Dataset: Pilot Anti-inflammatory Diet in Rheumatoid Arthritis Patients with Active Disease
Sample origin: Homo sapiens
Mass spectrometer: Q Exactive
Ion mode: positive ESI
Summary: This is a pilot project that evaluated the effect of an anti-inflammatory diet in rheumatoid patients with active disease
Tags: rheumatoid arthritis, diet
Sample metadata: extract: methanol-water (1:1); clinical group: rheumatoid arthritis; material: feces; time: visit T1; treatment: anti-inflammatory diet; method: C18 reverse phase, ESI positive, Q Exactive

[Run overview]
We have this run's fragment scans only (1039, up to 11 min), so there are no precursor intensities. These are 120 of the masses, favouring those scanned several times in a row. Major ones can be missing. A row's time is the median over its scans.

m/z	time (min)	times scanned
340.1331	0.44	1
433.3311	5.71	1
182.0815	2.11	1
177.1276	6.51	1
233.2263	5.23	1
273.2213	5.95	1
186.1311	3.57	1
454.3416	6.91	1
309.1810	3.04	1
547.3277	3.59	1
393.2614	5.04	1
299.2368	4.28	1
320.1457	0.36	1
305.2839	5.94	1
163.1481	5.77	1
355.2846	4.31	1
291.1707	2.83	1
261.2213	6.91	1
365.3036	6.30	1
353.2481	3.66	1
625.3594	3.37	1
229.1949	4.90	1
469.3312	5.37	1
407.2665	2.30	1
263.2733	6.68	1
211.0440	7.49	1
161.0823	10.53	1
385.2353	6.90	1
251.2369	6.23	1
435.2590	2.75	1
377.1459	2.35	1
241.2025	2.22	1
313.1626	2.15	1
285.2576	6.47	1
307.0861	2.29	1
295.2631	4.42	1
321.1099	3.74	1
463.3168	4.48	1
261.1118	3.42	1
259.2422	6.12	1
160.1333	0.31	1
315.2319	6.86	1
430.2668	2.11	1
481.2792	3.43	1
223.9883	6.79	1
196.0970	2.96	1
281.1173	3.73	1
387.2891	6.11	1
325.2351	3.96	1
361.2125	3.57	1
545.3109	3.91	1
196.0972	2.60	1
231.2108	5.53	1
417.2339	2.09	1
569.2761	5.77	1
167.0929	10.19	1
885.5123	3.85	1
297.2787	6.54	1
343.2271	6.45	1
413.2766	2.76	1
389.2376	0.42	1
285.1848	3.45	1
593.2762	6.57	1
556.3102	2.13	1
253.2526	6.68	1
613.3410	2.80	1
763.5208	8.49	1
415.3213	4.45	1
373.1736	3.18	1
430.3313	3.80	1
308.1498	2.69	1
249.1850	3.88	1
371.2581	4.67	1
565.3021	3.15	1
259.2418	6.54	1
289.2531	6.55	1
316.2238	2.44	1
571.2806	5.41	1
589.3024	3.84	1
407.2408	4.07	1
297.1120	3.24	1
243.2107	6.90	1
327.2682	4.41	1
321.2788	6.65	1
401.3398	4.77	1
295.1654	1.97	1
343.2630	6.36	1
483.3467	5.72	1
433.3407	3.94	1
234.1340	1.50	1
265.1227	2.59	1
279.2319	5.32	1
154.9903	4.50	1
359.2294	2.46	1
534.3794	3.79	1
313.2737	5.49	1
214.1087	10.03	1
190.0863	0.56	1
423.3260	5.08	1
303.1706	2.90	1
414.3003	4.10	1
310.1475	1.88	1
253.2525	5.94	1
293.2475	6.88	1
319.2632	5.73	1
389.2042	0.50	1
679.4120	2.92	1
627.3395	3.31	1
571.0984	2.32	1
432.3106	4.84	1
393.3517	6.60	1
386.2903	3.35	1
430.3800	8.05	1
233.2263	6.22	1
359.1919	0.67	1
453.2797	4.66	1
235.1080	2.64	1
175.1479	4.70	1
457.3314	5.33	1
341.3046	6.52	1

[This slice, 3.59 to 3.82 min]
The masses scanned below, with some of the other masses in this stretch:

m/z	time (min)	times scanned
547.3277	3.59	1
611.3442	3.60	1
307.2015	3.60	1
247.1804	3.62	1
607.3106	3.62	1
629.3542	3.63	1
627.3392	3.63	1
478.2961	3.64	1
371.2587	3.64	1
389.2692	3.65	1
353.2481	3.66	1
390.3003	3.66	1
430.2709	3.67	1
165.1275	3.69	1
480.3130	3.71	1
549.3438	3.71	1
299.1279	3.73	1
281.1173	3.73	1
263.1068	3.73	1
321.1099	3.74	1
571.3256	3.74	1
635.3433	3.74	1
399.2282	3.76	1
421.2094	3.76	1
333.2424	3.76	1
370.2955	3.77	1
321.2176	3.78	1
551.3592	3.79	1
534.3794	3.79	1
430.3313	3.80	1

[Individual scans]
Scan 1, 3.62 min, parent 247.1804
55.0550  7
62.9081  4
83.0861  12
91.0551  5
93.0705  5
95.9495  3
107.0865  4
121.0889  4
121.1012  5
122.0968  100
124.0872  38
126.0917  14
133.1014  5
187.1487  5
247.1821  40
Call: Ion formula probably C15H23N2O+. (p = 0.74).
Peak formulas, by exact mass: 247.1821: C15H23N2O+ precursor; 187.1487: C14H19+ loss of CH4N2O; 133.1014: C10H13+; 126.0917: C7H12NO+; 122.0968: C8H12N+; 121.1012: C9H13+; 93.0705: C7H9+; 91.0551: C7H7+; 83.0861: C6H11+; 55.0550: C4H7+

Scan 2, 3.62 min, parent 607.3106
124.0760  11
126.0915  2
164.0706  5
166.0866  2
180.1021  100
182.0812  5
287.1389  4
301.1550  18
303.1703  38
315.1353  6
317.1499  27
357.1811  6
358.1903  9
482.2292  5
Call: C33H43N4O7+; most likely C33H42N4O7 as [M+H]+. No structure assigned. (p = 0.87).
Peak formulas, by exact mass: 482.2292: C26H32N3O6+; 357.1811: C20H25N2O4+; 317.1499: C17H21N2O4+; 315.1353: C17H19N2O4+; 303.1703: C17H23N2O3+; 301.1550: C17H21N2O3+; 287.1389: C16H19N2O3+; 182.0812: C9H12NO3+; 180.1021: C10H14NO2+; 164.0706: C9H10NO2+; 124.0760: C7H10NO+

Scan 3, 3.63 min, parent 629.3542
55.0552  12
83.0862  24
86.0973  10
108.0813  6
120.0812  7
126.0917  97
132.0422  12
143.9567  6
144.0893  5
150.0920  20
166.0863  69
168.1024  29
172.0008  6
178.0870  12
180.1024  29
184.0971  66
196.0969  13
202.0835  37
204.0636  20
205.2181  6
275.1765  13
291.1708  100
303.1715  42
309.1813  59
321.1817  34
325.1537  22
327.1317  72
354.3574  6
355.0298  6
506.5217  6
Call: Ion formula probably C33H49N4O8+. (p = 0.59).
Peak formulas, by exact mass: 327.1317: C13H19N4O6+; 325.1537: C16H23NO6+•; 321.1817: C17H25N2O4+; 309.1813: C16H25N2O4+; 303.1715: C17H23N2O3+; 291.1708: C16H23N2O3+; 275.1765: C16H23N2O2+; 202.0835: C7H12N3O4+; 196.0969: C10H14NO3+; 184.0971: C9H14NO3+; 180.1024: C10H14NO2+; 178.0870: C10H12NO2+; 168.1024: C9H14NO2+; 166.0863: C9H12NO2+; 150.0920: C9H12NO+; 126.0917: C7H12NO+; 120.0812: C8H10N+; 108.0813: C7H10N+; 86.0973: C5H12N+; 83.0862: C6H11+; 55.0552: C4H7+

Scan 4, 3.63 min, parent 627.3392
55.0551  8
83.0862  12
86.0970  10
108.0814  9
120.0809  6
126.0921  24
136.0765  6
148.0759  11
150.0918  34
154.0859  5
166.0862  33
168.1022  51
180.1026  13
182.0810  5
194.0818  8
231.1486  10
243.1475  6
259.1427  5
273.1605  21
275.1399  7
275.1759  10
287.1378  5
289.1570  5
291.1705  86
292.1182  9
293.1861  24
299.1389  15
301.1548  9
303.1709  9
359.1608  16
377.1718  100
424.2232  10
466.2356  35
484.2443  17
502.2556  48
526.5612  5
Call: C33H47N4O8+; most likely C33H46N4O8 as [M+H]+. No structure assigned. (p = 0.94).
Peak formulas, by exact mass: 502.2556: C26H36N3O7+; 484.2443: C26H34N3O6+; 466.2356: C26H32N3O5+; 424.2232: C24H30N3O4+; 377.1718: C19H25N2O6+; 359.1608: C19H23N2O5+; 303.1709: C17H23N2O3+; 301.1548: C17H21N2O3+; 299.1389: C17H19N2O3+; 293.1861: C16H25N2O3+; 292.1182: C15H18NO5+; 291.1705: C16H23N2O3+; 275.1759: C16H23N2O2+; 275.1399: C15H19N2O3+; 273.1605: C16H21N2O2+; 194.0818: C10H12NO3+; 182.0810: C9H12NO3+; 180.1026: C10H14NO2+; 168.1022: C9H14NO2+; 166.0862: C9H12NO2+; 154.0859: C8H12NO2+; 150.0918: C9H12NO+; 148.0759: C9H10NO+; 136.0765: C8H10NO+; 126.0921: C7H12NO+; 120.0809: C8H10N+; 108.0814: C7H10N+; 86.0970: C5H12N+; 83.0862: C6H11+; 55.0551: C4H7+

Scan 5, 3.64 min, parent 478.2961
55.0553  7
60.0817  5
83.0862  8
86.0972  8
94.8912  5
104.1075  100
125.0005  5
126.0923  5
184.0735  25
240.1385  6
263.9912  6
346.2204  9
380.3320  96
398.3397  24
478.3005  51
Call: Ion formula probably C27H44NO4S+. (p = 0.56).
Peak formulas, by exact mass: 478.3005: C27H44NO4S+ precursor; 380.3320: C27H42N+ loss of H2O4S; 346.2204: C21H32NOS+; 240.1385: C16H18NO+; 126.0923: C7H12NO+; 104.1075: C5H14NO+; 86.0972: C5H12N+; 83.0862: C6H11+; 60.0817: C3H10N+; 55.0553: C4H7+

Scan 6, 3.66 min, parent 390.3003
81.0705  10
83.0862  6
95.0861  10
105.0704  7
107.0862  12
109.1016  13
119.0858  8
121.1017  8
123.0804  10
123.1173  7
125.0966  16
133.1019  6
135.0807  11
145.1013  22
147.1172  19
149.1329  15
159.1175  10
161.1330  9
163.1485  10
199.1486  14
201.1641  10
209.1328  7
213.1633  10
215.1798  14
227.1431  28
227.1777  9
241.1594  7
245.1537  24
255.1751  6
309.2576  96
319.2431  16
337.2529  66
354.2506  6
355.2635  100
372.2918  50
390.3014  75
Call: The ion is C24H40NO3+. (p = 0.98). Class: Steroids and steroid derivatives.
Peak formulas, by exact mass: 390.3014: C24H40NO3+ precursor; 372.2918: C24H38NO2+ loss of H2O; 355.2635: C24H35O2+ loss of H2O + NH3; 337.2529: C24H33O+ loss of 2 H2O + NH3; 319.2431: C24H31+; 309.2576: C23H33+; 245.1537: C16H21O2+; 215.1798: C16H23+; 209.1328: C16H17+; 201.1641: C15H21+; 199.1486: C15H19+; 163.1485: C12H19+; 161.1330: C12H17+; 159.1175: C12H15+; 149.1329: C11H17+; 147.1172: C11H15+; 145.1013: C11H13+; 135.0807: C9H11O+; 133.1019: C10H13+; 125.0966: C8H13O+; 123.1173: C9H15+; 123.0804: C8H11O+; 121.1017: C9H13+; 119.0858: C9H11+; 109.1016: C8H13+; 107.0862: C8H11+; 105.0704: C8H9+; 95.0861: C7H11+; 83.0862: C6H11+; 81.0705: C6H9+

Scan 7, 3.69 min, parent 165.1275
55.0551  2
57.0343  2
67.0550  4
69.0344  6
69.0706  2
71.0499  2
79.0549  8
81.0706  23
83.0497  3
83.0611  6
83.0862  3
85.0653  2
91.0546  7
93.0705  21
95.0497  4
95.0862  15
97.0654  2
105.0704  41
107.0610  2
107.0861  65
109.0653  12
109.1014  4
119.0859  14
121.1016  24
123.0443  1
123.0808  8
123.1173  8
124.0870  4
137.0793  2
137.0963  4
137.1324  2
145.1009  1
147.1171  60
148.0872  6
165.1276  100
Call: The ion is C11H17O+. (p = 1.00).
Peak formulas, by exact mass: 165.1276: C11H17O+ precursor; 147.1171: C11H15+ loss of H2O; 137.0963: C9H13O+ loss of C2H4; 123.1173: C9H15+ loss of C2H2O; 123.0808: C8H11O+ loss of C3H6; 121.1016: C9H13+ loss of C2H4O; 119.0859: C9H11+ loss of C2H6O; 109.1014: C8H13+ loss of C3H4O; 109.0653: C7H9O+ loss of C4H8; 107.0861: C8H11+ loss of C3H6O; 105.0704: C8H9+ loss of C3H8O; 95.0862: C7H11+ loss of C4H6O; 95.0497: C6H7O+ loss of C5H10; 93.0705: C7H9+ loss of C4H8O; 91.0546: C7H7+ loss of C4H10O; 83.0862: C6H11+ loss of C5H6O; 83.0497: C5H7O+ loss of C6H10; 81.0706: C6H9+ loss of C5H8O; 79.0549: C6H7+ loss of C5H10O; 69.0344: C4H5O+ loss of C7H12; 67.0550: C5H7+ loss of C6H10O

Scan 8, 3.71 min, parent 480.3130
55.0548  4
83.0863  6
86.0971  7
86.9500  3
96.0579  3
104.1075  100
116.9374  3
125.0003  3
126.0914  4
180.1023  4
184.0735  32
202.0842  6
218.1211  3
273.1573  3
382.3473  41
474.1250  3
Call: By mass alone: 104.1075 C5H14NO+, 86.0971 C5H12N+, 83.0863 C6H11+. Possible markers: 104.1075 (choline). Tentative formulas, best first: C27H46NO4S+ 0.13. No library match.

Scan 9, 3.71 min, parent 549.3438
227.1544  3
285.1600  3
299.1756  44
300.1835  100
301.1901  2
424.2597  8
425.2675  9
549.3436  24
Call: The ion is C32H45N4O4+. (p = 0.92). Class: Tetrapyrroles and derivatives. This scan alone may not settle the call.
Peak formulas, by exact mass: 549.3436: C32H45N4O4+ precursor; 424.2597: C25H34N3O3+; 300.1835: C18H24N2O2+•; 299.1756: C18H23N2O2+

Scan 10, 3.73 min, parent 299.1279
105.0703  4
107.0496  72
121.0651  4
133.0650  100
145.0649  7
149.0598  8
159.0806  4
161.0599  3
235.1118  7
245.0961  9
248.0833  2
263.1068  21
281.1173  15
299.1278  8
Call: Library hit: Enterolactone; C18H18O4; [M+H]+; O=C1OCC(Cc2cccc(O)c2)C1Cc1cccc(O)c1.
Peak formulas, by exact mass: 299.1278: C18H19O4+ precursor; 281.1173: C18H17O3+ loss of H2O; 263.1068: C18H15O2+ loss of 2 H2O; 245.0961: C18H13O+ loss of 3 H2O; 235.1118: C17H15O+ loss of CH2O2 + H2O; 161.0599: C10H9O2+; 159.0806: C11H11O+; 149.0598: C9H9O2+; 145.0649: C10H9O+; 133.0650: C9H9O+; 121.0651: C8H9O+; 107.0496: C7H7O+ (piece *Cc1cccc(O)c1); 105.0703: C8H9+

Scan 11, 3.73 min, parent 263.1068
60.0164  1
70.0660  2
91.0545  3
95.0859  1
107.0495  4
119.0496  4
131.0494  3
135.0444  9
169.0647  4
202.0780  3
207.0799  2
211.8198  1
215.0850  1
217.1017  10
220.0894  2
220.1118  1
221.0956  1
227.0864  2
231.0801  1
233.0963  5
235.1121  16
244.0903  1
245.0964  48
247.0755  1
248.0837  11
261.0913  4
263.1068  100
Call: Appears at about the same time as scan 10, and the two masses fit one molecule, C18H18O4, as [M+H]+ there and [M+H-2H2O]+ here. The ion is then C18H15O2+.
Peak formulas, by exact mass: 263.1068: C18H15O2+ precursor; 248.0837: C17H12O2+•; 245.0964: C18H13O+ loss of H2O; 235.1121: C17H15O+ loss of CO; 233.0963: C17H13O+ loss of CH2O; 227.0864: C18H11+ loss of 2 H2O; 217.1017: C17H13+ loss of CH2O2; 169.0647: C12H9O+ loss of C6H6O; 135.0444: C8H7O2+; 131.0494: C9H7O+; 119.0496: C8H7O+; 107.0495: C7H7O+; 91.0545: C7H7+

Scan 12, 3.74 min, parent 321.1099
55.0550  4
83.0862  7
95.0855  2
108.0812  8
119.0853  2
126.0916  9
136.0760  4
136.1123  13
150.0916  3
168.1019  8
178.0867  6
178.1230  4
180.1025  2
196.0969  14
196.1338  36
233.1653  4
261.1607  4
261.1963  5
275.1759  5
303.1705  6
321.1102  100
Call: Comes out with scan 10, and the two masses fit one molecule, C18H18O4, as [M+H]+ there and [M+Na]+ here. The ion is then C18H18NaO4+.

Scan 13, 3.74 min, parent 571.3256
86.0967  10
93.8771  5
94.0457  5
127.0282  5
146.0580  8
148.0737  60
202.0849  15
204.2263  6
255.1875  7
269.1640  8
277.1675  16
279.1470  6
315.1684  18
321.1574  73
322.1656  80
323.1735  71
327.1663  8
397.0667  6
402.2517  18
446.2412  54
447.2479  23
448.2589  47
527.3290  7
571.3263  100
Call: Ion formula probably C32H44N4NaO4+. (p = 0.66).
Peak formulas, by exact mass: 571.3263: C32H44N4NaO4+ precursor; 446.2412: C25H33N3NaO3+; 402.2517: C24H33N3NaO+; 315.1684: C16H24N2NaO3+; 269.1640: C15H22N2NaO+; 202.0849: C10H13NNaO2+; 148.0737: C7H11NNaO+; 146.0580: C7H9NNaO+; 86.0967: C5H12N+

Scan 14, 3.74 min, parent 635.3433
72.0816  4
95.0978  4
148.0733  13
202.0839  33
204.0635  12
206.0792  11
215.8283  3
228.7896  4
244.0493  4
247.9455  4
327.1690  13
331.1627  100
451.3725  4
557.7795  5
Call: Ion formula probably C33H48N4NaO7+. This scan alone may not settle the call. (p = 0.59).
Peak formulas, by exact mass: 327.1690: C17H24N2NaO3+; 244.0493: C13H7N3NaO+; 206.0792: C9H13NNaO3+; 204.0635: C9H11NNaO3+; 202.0839: C10H13NNaO2+; 148.0733: C7H11NNaO+

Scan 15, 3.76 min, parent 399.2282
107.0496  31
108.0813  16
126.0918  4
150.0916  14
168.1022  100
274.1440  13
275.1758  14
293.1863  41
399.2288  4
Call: C23H31N2O4+; most likely C23H30N2O4 as [M+H]+. No structure assigned. (p = 0.85).
Peak formulas, by exact mass: 399.2288: C23H31N2O4+ precursor; 293.1863: C16H25N2O3+; 275.1758: C16H23N2O2+; 274.1440: C16H20NO3+; 168.1022: C9H14NO2+; 150.0916: C9H12NO+; 108.0813: C7H10N+; 107.0496: C7H7O+

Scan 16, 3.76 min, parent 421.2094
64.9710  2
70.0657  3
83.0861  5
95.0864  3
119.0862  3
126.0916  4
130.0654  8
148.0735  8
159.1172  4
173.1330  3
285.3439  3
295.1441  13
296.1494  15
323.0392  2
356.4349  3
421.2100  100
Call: Comes out with scan 15, and the two masses fit one molecule, C23H30N2O4, as [M+H]+ there and [M+Na]+ here. The ion is then C23H30N2NaO4+.
Peak formulas, by exact mass: 421.2100: C23H30N2NaO4+ precursor; 296.1494: C16H21N2NaO2+•; 295.1441: C18H19N2O2+; 173.1330: C13H17+; 159.1172: C12H15+; 148.0735: C7H11NNaO+; 130.0654: C9H8N+; 126.0916: C7H12NO+; 119.0862: C9H11+; 95.0864: C7H11+; 83.0861: C6H11+; 70.0657: C4H8N+

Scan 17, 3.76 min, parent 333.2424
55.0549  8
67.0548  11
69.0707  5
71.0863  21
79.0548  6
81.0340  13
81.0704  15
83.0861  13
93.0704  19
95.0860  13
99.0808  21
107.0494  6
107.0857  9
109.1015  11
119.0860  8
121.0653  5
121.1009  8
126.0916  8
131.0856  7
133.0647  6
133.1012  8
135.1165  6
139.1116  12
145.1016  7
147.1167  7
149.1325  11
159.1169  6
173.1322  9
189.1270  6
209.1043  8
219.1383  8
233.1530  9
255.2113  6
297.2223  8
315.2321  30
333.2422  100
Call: The ion is C21H33O3+. (p = 0.98).
Peak formulas, by exact mass: 333.2422: C21H33O3+ precursor; 315.2321: C21H31O2+ loss of H2O; 297.2223: C21H29O+ loss of 2 H2O; 255.2113: C19H27+ loss of C2H6O3; 219.1383: C14H19O2+; 189.1270: C13H17O+; 173.1322: C13H17+; 159.1169: C12H15+; 149.1325: C11H17+; 147.1167: C11H15+; 145.1016: C11H13+; 139.1116: C9H15O+; 135.1165: C10H15+; 133.1012: C10H13+; 133.0647: C9H9O+; 131.0856: C10H11+; 121.1009: C9H13+; 121.0653: C8H9O+; 119.0860: C9H11+; 109.1015: C8H13+; 107.0857: C8H11+; 107.0494: C7H7O+; 99.0808: C6H11O+; 95.0860: C7H11+; 93.0704: C7H9+; 83.0861: C6H11+; 81.0704: C6H9+; 81.0340: C5H5O+; 79.0548: C6H7+; 71.0863: C5H11+; 69.0707: C5H9+; 67.0548: C5H7+; 55.0549: C4H7+

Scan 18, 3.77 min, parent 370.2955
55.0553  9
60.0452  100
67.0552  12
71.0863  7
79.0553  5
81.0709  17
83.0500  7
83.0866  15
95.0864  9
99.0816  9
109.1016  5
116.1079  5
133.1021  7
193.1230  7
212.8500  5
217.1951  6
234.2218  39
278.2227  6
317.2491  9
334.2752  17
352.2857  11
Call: The ion is C21H40NO4+. (p = 0.99).
Peak formulas, by exact mass: 352.2857: C21H38NO3+ loss of H2O; 334.2752: C21H36NO2+ loss of 2 H2O; 317.2491: C21H33O2+ loss of 2 H2O + NH3; 234.2218: C16H28N+; 193.1230: C12H17O2+; 133.1021: C10H13+; 116.1079: C6H14NO+; 109.1016: C8H13+; 99.0816: C6H11O+; 95.0864: C7H11+; 83.0866: C6H11+; 83.0500: C5H7O+; 81.0709: C6H9+; 79.0553: C6H7+; 71.0863: C5H11+; 67.0552: C5H7+; 60.0452: C2H6NO+; 55.0553: C4H7+

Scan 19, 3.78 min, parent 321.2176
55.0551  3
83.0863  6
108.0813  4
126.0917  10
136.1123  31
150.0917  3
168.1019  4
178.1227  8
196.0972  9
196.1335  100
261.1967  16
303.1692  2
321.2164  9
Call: Ion formula probably C18H29N2O3+. (p = 0.81).
Peak formulas, by exact mass: 321.2164: C18H29N2O3+ precursor; 261.1967: C16H25N2O+ loss of C2H4O2; 196.1335: C11H18NO2+; 196.0972: C10H14NO3+; 178.1227: C11H16NO+; 168.1019: C9H14NO2+; 136.1123: C9H14N+; 126.0917: C7H12NO+; 83.0863: C6H11+

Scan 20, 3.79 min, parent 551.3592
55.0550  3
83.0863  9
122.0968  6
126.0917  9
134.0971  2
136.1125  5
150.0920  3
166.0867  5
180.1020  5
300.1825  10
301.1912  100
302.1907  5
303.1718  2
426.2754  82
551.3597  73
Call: Ion formula probably C32H47N4O4+. (p = 0.50).
Peak formulas, by exact mass: 551.3597: C32H47N4O4+ precursor; 426.2754: C25H36N3O3+; 302.1907: C22H24N+; 301.1912: C18H25N2O2+; 180.1020: C10H14NO2+; 166.0867: C9H12NO2+; 136.1125: C9H14N+; 126.0917: C7H12NO+; 122.0968: C8H12N+; 83.0863: C6H11+

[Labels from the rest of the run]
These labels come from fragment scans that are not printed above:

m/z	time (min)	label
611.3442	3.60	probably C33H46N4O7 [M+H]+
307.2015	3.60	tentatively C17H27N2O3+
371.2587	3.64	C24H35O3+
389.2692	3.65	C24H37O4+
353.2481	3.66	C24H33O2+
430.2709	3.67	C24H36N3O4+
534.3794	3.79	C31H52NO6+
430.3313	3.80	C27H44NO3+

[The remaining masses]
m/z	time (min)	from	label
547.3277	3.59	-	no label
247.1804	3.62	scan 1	tentatively C15H23N2O+
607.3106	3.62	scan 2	probably C33H42N4O7 [M+H]+
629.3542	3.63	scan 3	tentatively C33H49N4O8+
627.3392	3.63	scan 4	probably C33H46N4O8 [M+H]+
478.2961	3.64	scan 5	tentatively C27H44NO4S+
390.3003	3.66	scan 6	C24H40NO3+
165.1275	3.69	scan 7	C11H17O+
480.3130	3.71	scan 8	no label
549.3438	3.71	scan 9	probably C32H45N4O4+
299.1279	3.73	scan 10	putatively Enterolactone, C18H18O4 [M+H]+
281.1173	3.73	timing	probably [M+H-H2O]+ of the molecule that gives 299.1279 (putatively Enterolactone)
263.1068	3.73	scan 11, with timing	probably [M+H-2H2O]+ of the molecule that gives 299.1279 (putatively Enterolactone)
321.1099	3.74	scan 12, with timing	probably [M+Na]+ of the molecule that gives 299.1279 (putatively Enterolactone)
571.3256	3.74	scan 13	tentatively C32H44N4NaO4+
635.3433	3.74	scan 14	tentatively C33H48N4NaO7+
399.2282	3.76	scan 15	probably C23H30N2O4 [M+H]+
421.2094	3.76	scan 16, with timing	probably [M+Na]+ of the molecule that gives 399.2282 (C23H30N2O4)
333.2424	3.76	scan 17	C21H33O3+
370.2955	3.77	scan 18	C21H40NO4+
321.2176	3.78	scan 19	tentatively C18H29N2O3+
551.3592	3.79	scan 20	tentatively C32H47N4O4+

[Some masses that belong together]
- At 3.73 min, 4 masses probably come from one molecule, putatively Enterolactone (C18H18O4): 299.1279 [M+H]+, 321.1099 [M+Na]+, 281.1173 [M+H-H2O]+ and 263.1068 [M+H-2H2O]+.
- At 3.76 min, 2 masses probably come from one molecule, C23H30N2O4: 399.2282 [M+H]+ and 421.2094 [M+Na]+.